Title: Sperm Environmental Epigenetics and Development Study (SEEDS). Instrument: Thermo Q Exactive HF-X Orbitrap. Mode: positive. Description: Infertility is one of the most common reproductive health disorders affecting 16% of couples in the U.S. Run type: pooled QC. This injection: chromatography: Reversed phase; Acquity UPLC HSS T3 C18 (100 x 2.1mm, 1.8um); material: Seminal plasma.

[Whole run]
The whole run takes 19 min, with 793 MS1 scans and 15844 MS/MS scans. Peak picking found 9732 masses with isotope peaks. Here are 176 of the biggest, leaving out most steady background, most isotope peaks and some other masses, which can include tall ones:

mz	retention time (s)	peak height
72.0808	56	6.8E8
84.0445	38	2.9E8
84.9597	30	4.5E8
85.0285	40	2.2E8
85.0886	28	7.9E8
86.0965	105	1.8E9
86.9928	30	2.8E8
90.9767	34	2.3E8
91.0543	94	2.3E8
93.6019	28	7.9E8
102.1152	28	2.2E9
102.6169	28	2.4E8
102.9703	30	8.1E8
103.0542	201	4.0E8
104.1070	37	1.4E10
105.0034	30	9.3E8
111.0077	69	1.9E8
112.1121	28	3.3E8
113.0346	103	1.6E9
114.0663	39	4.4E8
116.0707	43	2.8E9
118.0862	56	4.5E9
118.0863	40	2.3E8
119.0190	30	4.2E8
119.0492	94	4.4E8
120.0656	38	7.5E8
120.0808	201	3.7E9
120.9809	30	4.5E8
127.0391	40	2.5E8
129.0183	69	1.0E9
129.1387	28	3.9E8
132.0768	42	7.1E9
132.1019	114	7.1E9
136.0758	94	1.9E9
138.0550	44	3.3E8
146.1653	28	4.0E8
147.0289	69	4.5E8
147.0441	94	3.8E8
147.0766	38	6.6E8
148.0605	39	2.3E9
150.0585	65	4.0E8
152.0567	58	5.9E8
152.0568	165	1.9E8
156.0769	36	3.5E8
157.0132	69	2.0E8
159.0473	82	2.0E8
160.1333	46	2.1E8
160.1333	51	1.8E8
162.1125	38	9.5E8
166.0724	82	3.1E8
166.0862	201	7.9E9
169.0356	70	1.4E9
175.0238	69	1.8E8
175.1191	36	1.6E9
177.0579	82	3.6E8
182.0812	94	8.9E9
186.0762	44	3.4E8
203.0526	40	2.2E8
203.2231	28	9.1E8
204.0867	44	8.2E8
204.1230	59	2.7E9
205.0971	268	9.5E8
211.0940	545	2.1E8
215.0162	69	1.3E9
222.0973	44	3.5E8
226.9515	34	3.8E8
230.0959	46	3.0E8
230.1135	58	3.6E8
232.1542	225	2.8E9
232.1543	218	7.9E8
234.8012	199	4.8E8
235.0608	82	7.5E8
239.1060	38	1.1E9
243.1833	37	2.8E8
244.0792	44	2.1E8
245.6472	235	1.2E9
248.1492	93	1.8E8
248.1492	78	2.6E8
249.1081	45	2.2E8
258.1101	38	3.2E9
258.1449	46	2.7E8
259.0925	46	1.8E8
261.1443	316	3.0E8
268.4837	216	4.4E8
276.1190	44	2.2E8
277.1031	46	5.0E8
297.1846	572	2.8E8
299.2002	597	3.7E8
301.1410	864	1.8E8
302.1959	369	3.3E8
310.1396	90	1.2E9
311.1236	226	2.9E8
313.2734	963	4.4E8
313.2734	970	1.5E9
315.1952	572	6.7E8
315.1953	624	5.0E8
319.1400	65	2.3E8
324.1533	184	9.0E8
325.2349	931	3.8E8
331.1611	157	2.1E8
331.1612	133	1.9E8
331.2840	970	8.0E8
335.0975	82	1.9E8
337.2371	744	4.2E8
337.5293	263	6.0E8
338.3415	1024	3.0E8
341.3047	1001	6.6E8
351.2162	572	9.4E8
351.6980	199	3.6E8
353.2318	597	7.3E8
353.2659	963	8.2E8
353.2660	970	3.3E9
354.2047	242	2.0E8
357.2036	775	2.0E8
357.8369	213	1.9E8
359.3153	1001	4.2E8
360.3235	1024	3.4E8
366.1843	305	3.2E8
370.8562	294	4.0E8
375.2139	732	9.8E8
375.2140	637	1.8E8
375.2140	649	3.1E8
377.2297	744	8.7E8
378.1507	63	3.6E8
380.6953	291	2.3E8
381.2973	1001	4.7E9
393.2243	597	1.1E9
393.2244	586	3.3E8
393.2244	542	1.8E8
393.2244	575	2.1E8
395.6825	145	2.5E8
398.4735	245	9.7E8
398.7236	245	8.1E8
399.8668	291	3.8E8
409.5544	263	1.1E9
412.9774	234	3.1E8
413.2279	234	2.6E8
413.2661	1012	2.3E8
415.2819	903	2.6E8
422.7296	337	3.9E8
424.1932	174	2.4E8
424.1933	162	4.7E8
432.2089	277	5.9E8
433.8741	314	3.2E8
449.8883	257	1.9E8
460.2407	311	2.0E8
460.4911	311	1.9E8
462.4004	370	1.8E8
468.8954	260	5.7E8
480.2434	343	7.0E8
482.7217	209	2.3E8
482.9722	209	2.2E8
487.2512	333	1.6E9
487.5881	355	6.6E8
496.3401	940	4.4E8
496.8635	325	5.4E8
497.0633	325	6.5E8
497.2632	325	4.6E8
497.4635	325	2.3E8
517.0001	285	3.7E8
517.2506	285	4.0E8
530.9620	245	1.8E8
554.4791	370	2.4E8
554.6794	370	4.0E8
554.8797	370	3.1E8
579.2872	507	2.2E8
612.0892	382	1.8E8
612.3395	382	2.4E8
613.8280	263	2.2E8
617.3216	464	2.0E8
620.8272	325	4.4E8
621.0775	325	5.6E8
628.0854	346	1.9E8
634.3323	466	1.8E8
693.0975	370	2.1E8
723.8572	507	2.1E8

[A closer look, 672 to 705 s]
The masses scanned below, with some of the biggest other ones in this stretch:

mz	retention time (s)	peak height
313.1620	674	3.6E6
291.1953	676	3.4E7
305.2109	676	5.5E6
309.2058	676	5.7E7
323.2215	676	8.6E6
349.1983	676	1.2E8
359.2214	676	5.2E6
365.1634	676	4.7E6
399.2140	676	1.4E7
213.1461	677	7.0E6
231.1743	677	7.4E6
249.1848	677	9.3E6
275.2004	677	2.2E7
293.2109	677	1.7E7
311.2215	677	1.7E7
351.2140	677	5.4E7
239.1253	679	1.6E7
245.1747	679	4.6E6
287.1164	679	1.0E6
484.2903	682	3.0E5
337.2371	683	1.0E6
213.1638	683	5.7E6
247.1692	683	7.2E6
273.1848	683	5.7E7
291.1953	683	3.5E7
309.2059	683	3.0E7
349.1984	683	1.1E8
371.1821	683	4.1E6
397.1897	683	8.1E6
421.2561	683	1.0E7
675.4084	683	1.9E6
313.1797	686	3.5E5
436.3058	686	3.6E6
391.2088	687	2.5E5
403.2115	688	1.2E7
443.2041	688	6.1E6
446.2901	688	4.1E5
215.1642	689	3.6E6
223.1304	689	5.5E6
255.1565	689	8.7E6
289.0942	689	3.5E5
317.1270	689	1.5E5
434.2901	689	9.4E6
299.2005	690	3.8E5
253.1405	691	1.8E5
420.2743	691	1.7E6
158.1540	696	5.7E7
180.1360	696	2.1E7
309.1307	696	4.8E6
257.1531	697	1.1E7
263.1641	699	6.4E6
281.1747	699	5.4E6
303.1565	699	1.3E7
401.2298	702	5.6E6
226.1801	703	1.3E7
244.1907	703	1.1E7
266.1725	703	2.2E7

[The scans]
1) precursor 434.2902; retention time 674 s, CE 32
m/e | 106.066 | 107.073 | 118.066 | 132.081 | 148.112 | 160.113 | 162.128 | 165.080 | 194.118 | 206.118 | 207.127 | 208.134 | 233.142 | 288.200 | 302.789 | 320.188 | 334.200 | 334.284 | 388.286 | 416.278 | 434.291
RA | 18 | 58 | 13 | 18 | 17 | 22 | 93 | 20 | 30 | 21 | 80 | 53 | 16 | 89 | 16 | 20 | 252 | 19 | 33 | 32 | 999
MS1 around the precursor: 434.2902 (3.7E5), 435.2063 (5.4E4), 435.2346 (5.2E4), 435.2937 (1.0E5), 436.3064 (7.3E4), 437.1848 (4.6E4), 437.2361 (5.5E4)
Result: Composition C25H40NO5+; not identified further. Estimated probability 0.98.
Peak formulas, by exact mass:
m/z 106.066 C7H8N+
m/z 107.073 C7H9N+•
m/z 118.066 C8H8N+
m/z 132.081 C9H10N+
m/z 148.112 C10H14N+
m/z 160.113 C11H14N+
m/z 162.128 C11H16N+
m/z 194.118 C11H16NO2+
m/z 206.118 C12H16NO2+
m/z 208.134 C12H18NO2+
m/z 334.200 C19H28NO4+
m/z 388.286 C24H38NO3+ (CH2O2 lost)
m/z 434.291 C25H40NO5+ precursor

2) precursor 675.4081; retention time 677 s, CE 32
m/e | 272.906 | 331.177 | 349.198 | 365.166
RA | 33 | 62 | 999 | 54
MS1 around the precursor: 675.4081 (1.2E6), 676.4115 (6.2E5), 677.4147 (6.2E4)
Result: Ion formula probably C36H60NaO10+. Estimated probability 0.73.
Peak formulas, by exact mass:
m/z 349.198 C18H30NaO5+

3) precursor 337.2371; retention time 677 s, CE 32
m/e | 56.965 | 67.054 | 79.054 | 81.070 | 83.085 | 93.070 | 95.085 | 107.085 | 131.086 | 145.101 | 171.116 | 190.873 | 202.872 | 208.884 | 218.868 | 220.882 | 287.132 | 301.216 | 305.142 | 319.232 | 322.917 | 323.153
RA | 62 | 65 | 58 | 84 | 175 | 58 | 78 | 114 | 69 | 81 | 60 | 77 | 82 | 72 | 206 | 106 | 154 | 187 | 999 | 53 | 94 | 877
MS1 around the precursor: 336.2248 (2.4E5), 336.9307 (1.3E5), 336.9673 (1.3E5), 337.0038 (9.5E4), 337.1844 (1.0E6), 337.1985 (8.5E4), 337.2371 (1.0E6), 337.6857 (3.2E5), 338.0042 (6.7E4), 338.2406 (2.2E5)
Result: Likely formula C20H32O4 ([M+H]+, ion C20H33O4+). Much of the strong signal is not assigned to this ion. The spectrum may be mixed.

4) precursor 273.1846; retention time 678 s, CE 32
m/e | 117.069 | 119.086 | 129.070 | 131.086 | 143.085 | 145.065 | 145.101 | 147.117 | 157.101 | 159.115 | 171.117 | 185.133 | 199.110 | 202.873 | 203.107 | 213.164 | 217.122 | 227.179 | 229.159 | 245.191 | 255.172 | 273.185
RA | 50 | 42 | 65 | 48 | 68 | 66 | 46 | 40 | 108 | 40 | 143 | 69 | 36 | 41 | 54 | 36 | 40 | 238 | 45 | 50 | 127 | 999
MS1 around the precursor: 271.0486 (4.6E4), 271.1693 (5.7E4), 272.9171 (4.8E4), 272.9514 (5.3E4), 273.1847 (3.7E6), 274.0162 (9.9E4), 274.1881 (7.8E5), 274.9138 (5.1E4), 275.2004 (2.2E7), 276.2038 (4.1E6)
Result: Composition C18H25O2+; not identified further. Estimated probability 1.00.
Peak formulas, by exact mass:
m/z 117.069 C9H9+
m/z 119.086 C9H11+
m/z 129.070 C10H9+
m/z 131.086 C10H11+
m/z 143.085 C11H11+
m/z 145.065 C10H9O+
m/z 145.101 C11H13+
m/z 147.117 C11H15+
m/z 157.101 C12H13+
m/z 171.117 C13H15+
m/z 185.133 C14H17+ (C4H8O2 lost)
m/z 203.107 C13H15O2+ (C5H10 lost)
m/z 213.164 C16H21+ (C2H4O2 lost)
m/z 217.122 C14H17O2+ (C4H8 lost)
m/z 227.179 C17H23+ (CH2O2 lost)
m/z 229.159 C16H21O+ (C2H4O lost)
m/z 245.191 C17H25O+ (CO lost)
m/z 273.185 C18H25O2+ precursor

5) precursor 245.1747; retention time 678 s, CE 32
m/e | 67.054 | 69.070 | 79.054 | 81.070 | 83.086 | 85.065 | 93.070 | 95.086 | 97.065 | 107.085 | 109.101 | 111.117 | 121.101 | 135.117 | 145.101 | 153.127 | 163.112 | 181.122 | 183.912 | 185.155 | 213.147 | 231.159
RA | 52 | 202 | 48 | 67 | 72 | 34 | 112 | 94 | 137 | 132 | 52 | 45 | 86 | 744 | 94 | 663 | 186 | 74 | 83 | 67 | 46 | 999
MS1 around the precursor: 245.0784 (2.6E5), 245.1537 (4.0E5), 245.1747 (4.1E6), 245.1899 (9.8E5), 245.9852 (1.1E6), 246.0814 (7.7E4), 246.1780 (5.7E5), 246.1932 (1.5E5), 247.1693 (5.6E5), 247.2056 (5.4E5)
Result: Likely formula C13H24O4 ([M+H]+, ion C13H25O4+). Estimated probability 0.99.
Peak formulas, by exact mass:
m/z 67.054 C5H7+
m/z 69.070 C5H9+
m/z 79.054 C6H7+
m/z 81.070 C6H9+
m/z 83.086 C6H11+
m/z 93.070 C7H9+
m/z 95.086 C7H11+
m/z 97.065 C6H9O+
m/z 107.085 C8H11+
m/z 109.101 C8H13+
m/z 111.117 C8H15+
m/z 121.101 C9H13+
m/z 135.117 C10H15+
m/z 145.101 C11H13+
m/z 153.127 C10H17O+ (C3H8O3 lost)
m/z 163.112 C11H15O+
m/z 181.122 C11H17O2+
m/z 231.159 C12H23O4+ (CH2 lost)
Ranked candidates for C13H24O4 [M+H]+:
Dimethyl undecanedioate, COC(=O)CCCCCCCCCC(=O)OC, p=0.14
12-methoxy-12-oxododecanoic acid, COC(=O)CCCCCCCCCCC(=O)O, p=0.04
not listed, p=0.82

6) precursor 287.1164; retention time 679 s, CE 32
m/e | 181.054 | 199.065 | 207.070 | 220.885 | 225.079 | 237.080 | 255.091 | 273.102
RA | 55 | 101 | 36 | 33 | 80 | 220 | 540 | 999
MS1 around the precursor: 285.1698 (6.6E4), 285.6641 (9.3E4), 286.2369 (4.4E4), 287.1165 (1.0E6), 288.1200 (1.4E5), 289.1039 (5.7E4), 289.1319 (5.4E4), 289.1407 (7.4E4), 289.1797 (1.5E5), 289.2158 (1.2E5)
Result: Likely metal adduct ion. Estimated probability 0.69.

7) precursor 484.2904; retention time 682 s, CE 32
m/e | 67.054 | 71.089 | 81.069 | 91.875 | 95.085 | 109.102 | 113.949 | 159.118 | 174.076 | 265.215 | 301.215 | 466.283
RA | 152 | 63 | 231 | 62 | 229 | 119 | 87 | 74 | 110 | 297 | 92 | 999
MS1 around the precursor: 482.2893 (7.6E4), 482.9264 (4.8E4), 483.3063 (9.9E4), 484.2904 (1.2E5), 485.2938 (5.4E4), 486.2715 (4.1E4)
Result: Small ions: 95.085 C7H11+, 81.069 C6H9+, 67.054 C5H7+.

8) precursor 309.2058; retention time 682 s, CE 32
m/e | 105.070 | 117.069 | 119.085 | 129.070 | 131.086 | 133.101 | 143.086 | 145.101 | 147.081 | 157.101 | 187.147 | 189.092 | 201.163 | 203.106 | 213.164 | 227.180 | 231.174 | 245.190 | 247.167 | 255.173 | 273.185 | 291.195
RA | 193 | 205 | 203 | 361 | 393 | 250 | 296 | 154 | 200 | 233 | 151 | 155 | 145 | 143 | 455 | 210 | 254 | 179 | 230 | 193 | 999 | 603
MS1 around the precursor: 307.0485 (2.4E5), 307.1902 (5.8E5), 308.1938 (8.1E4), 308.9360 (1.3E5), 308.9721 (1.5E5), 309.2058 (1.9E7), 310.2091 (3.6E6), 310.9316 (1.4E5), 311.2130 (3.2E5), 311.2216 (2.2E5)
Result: [M+H-H2O]+ of C18H30O5, probably 2,3-dinor-15-F2t-IsoP, CCCCCC(O)C=CC1C(O)CC(O)C1CC=CCC(=O)O. Estimated probability 0.76.
Peak formulas, by exact mass:
m/z 105.070 C8H9+
m/z 117.069 C9H9+
m/z 119.085 C9H11+
m/z 129.070 C10H9+
m/z 131.086 C10H11+
m/z 133.101 C10H13+
m/z 143.086 C11H11+
m/z 145.101 C11H13+
m/z 147.081 C10H11O+
m/z 157.101 C12H13+
m/z 187.147 C14H19+
m/z 213.164 C16H21+
m/z 227.180 C17H23+
m/z 231.174 C16H23O+ (C2H6O3 lost)
m/z 245.190 C17H25O+ (CH2O2 + H2O lost)
m/z 273.185 C18H25O2+ (2 H2O lost)
m/z 291.195 C18H27O3+ (H2O lost)
Ranked candidates for C18H30O5 [M+H-H2O]+:
2,3-dinor-15-F2t-IsoP, CCCCCC(O)C=CC1C(O)CC(O)C1CC=CCC(=O)O, p=0.76
not listed, p=0.24

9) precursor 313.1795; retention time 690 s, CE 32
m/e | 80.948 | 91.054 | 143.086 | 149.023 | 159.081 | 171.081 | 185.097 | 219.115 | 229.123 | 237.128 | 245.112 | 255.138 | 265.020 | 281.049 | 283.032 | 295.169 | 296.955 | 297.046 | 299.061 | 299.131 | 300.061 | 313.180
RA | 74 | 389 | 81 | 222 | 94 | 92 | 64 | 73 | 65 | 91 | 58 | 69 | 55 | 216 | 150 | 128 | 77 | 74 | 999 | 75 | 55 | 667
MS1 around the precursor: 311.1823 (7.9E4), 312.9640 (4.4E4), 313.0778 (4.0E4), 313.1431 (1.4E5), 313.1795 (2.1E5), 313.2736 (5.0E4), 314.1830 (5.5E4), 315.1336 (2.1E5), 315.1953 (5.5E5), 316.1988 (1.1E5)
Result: Small ions: 91.054 C7H7+. The spectrum may be mixed.

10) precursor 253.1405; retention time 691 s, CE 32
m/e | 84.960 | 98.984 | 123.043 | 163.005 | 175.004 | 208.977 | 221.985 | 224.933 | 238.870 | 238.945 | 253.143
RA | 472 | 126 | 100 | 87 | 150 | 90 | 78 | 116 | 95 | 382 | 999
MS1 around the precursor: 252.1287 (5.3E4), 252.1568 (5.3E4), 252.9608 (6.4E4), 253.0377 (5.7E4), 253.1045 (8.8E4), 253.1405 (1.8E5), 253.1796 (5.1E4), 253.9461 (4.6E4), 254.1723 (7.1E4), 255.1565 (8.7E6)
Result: Likely inorganic or metal-containing ion. Estimated probability 0.80. The spectrum may be mixed.

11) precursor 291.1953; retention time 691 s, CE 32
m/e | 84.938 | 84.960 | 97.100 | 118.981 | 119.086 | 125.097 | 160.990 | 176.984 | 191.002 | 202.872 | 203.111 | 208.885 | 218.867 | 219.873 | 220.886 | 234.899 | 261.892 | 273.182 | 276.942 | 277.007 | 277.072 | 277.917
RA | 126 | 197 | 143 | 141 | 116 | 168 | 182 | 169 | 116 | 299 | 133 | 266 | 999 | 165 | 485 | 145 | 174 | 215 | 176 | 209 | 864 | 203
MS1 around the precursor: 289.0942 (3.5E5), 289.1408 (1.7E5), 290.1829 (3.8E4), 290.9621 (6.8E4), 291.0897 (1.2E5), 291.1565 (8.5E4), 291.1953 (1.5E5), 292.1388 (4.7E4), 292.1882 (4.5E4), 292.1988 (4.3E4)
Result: Elutes with scan 8, and together they fit one molecule, C18H30O5, as [M+H-H2O]+ there and [M+H-2H2O]+ here. So this ion is probably C18H27O3+.

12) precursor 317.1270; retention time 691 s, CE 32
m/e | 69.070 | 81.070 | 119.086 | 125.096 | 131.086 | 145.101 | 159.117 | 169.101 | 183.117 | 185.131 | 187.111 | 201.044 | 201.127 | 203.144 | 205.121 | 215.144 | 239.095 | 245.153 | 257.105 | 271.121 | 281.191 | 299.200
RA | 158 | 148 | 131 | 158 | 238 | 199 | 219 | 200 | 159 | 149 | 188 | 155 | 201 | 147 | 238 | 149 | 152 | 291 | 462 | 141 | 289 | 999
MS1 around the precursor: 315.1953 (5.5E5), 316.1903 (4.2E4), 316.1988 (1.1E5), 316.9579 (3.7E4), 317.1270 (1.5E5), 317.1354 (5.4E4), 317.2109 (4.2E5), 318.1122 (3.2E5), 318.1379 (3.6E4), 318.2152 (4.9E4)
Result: Losses from the precursor: C2H4O2 to 257.105. Small ions: 169.101 C13H13+, 159.117 C12H15+, 145.101 C11H13+, 131.086 C10H11+, 125.096 C8H13O+, 119.086 C9H11+, 81.070 C6H9+, 69.070 C5H9+. The spectrum may be mixed.

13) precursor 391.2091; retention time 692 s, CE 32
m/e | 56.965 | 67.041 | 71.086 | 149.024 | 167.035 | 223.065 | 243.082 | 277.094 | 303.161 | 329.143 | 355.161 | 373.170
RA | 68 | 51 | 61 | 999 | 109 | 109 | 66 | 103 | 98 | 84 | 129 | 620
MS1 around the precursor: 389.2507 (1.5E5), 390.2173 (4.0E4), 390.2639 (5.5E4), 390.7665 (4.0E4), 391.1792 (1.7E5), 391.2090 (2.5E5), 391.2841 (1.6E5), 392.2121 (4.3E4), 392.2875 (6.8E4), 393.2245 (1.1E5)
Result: Likely formula C20H32O6 ([M+Na]+, ion C20H32NaO6+). The spectrum may be mixed.

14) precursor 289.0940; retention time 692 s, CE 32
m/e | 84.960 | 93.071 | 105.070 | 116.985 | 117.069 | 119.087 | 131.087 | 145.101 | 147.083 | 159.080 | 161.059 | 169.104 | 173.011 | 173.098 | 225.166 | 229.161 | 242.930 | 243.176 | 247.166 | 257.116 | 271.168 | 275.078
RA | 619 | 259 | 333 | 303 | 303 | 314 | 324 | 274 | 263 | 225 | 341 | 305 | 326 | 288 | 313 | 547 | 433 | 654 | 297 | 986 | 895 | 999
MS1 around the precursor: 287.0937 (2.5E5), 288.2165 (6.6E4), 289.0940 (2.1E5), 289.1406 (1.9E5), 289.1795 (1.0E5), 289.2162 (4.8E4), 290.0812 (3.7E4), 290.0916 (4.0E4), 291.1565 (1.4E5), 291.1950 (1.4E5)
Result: Small ions: 105.070 C8H9+. The spectrum may be mixed.

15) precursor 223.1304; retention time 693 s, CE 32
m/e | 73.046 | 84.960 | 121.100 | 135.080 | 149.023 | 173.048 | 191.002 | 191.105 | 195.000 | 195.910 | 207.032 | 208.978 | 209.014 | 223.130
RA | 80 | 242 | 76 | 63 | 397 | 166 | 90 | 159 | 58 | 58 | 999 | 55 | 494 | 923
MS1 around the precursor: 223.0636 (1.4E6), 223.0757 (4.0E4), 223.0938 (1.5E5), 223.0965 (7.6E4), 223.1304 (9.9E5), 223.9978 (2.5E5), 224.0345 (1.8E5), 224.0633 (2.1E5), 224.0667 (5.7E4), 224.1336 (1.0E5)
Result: Likely siloxane background ion. Estimated probability 0.95. The spectrum may be mixed.

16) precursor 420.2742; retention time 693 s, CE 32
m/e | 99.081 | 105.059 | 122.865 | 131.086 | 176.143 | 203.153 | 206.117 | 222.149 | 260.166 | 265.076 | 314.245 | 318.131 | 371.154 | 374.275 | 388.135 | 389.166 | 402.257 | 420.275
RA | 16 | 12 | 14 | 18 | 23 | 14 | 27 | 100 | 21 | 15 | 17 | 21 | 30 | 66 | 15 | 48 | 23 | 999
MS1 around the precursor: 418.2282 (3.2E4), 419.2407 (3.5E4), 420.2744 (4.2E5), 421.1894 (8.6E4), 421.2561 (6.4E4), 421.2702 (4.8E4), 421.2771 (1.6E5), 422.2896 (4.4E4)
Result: Ion formula probably C24H38NO5+.

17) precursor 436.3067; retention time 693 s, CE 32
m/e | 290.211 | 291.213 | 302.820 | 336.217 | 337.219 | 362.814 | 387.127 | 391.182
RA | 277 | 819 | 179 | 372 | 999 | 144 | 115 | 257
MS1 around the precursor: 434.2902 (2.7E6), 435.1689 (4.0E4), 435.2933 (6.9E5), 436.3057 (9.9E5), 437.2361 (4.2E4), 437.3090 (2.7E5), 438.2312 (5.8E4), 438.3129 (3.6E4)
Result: Composition C25H42NO5+; not identified further. A better scan would help confirm this.

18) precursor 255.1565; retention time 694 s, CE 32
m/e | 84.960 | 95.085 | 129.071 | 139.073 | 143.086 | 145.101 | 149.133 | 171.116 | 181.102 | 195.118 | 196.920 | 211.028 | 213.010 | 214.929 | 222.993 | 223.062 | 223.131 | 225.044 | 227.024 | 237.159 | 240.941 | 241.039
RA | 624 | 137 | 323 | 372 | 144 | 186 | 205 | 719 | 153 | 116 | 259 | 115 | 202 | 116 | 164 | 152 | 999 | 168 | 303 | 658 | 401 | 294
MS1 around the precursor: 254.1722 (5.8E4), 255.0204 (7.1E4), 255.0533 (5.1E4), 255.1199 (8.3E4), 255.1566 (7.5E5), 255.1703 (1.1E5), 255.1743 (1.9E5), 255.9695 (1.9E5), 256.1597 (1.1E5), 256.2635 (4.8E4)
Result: Losses from the precursor: CH4O to 223.131.

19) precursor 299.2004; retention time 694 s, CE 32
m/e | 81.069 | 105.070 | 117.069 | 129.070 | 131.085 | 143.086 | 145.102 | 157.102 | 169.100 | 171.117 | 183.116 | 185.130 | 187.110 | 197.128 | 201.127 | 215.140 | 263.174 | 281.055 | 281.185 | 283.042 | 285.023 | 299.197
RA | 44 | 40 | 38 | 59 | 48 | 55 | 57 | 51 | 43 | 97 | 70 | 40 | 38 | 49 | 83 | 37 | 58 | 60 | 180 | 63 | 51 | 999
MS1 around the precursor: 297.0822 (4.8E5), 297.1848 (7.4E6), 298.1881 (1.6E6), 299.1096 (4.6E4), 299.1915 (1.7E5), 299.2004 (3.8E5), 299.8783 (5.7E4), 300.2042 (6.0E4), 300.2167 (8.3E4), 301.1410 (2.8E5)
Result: Small ions: 171.117 C13H15+, 157.102 C12H13+, 145.102 C11H13+, 129.070 C10H9+, 105.070 C8H9+.

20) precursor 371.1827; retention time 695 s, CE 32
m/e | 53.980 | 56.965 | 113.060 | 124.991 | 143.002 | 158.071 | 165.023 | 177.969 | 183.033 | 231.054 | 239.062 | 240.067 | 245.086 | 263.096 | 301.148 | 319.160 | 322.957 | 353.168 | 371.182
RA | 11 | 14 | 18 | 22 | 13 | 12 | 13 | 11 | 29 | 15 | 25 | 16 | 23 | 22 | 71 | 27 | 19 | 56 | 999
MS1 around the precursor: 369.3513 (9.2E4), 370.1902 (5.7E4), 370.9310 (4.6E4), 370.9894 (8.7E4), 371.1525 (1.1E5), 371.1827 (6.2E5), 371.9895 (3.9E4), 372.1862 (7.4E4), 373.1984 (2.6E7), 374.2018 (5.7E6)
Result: Ion formula probably C20H28NaO5+. A better scan would help confirm this.

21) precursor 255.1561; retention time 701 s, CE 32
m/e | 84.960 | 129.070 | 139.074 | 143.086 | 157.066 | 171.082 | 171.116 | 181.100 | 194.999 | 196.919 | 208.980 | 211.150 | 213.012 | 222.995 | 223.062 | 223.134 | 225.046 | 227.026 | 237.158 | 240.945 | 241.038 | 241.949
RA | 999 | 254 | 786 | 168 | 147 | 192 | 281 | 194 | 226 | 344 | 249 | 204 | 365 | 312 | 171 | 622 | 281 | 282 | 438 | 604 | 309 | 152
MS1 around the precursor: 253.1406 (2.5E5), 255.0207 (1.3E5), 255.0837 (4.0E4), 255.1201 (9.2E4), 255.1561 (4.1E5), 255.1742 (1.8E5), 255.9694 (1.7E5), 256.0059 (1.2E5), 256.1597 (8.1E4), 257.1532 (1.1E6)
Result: No confident match or formula. The spectrum may be mixed.

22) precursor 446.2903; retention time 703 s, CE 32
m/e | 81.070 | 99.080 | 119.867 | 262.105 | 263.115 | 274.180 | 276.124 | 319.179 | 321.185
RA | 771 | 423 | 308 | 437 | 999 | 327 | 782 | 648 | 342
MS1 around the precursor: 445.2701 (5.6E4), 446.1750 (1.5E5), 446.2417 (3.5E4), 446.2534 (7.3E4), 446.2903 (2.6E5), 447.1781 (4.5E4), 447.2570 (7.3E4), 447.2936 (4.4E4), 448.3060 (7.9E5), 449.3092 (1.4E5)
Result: Ion formula probably C26H40NO5+. A better scan would help confirm this. Estimated probability 0.80.
Peak formulas, by exact mass:
m/z 81.070 C6H9+
m/z 99.080 C6H11O+
m/z 263.115 C14H17NO4+•
m/z 274.180 C17H24NO2+
m/z 276.124 C15H18NO4+
m/z 319.179 C18H25NO4+•

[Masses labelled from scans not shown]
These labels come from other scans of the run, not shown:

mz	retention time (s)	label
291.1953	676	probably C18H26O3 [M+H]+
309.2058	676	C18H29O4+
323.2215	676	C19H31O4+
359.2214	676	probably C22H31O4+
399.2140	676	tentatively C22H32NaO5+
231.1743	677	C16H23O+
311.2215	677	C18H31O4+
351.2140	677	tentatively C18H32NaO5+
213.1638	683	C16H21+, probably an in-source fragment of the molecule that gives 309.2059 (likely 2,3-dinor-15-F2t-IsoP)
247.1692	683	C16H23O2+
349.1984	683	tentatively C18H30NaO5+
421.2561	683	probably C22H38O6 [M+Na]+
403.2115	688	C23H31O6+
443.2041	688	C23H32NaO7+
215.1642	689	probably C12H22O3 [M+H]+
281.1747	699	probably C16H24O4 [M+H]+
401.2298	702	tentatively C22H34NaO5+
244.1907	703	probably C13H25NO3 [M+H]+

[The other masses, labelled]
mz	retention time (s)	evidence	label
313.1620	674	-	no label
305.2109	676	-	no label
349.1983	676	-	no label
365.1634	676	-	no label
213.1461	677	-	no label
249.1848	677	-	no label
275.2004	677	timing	probably [M+H-2H2O]+ of the molecule that gives 311.2215 (C18H30O4)
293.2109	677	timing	probably [M+H-H2O]+ of the molecule that gives 311.2215 (C18H30O4)
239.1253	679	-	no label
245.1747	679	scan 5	probably C13H24O4 [M+H]+
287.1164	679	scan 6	probably a metal adduct ion
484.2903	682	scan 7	no label
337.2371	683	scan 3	probably C20H32O4 [M+H]+ (the spectrum may be mixed)
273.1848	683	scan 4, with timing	C18H25O2+, probably an in-source fragment of the molecule that gives 309.2059 (likely 2,3-dinor-15-F2t-IsoP)
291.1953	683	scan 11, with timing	probably [M+H-2H2O]+ of the molecule that gives 309.2059 (likely 2,3-dinor-15-F2t-IsoP)
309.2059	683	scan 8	likely 2,3-dinor-15-F2t-IsoP, C18H30O5 [M+H-H2O]+
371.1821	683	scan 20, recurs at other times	tentatively C20H28NaO5+ (perhaps background, or a peak's tail)
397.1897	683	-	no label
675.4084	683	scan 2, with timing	probably [2M+Na]+ of the molecule that gives 309.2059 (likely 2,3-dinor-15-F2t-IsoP)
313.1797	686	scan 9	no label
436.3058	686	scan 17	probably C25H42NO5+
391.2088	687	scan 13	probably C20H32O6 [M+Na]+ (the spectrum may be mixed)
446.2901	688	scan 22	tentatively C26H40NO5+
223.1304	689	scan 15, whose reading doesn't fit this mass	no label
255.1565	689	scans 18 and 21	no label
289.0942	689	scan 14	no label
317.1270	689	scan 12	no label
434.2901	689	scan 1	C25H40NO5+
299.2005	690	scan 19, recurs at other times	no label (perhaps background, or a peak's tail)
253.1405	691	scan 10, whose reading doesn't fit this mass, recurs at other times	no label (perhaps background, or a peak's tail)
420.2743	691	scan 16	tentatively C24H38NO5+
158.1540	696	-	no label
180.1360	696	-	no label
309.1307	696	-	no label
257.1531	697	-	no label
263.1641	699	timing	probably [M+H-H2O]+ of the molecule that gives 281.1747 (C16H24O4)
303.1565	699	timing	probably [M+Na]+ of the molecule that gives 281.1747 (C16H24O4)
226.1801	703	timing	probably [M+H-H2O]+ of the molecule that gives 244.1907 (C13H25NO3)
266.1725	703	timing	probably [M+Na]+ of the molecule that gives 244.1907 (C13H25NO3)

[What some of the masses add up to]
- At 677 s, 3 masses probably come from one molecule, C18H30O4: 311.2215 [M+H]+, 293.2109 [M+H-H2O]+ and 275.2004 [M+H-2H2O]+.
- At 683 s, 5 masses probably come from one molecule, likely 2,3-dinor-15-F2t-IsoP (C18H30O5): 309.2059 [M+H-H2O]+, 291.1953 [M+H-2H2O]+, 675.4084 [2M+Na]+, 213.1638 fragment and 273.1848 fragment.
- At 699 s, 3 masses probably come from one molecule, C16H24O4: 281.1747 [M+H]+, 303.1565 [M+Na]+ and 263.1641 [M+H-H2O]+.
- At 703 s, 3 masses probably come from one molecule, C13H25NO3: 244.1907 [M+H]+, 266.1725 [M+Na]+ and 226.1801 [M+H-H2O]+.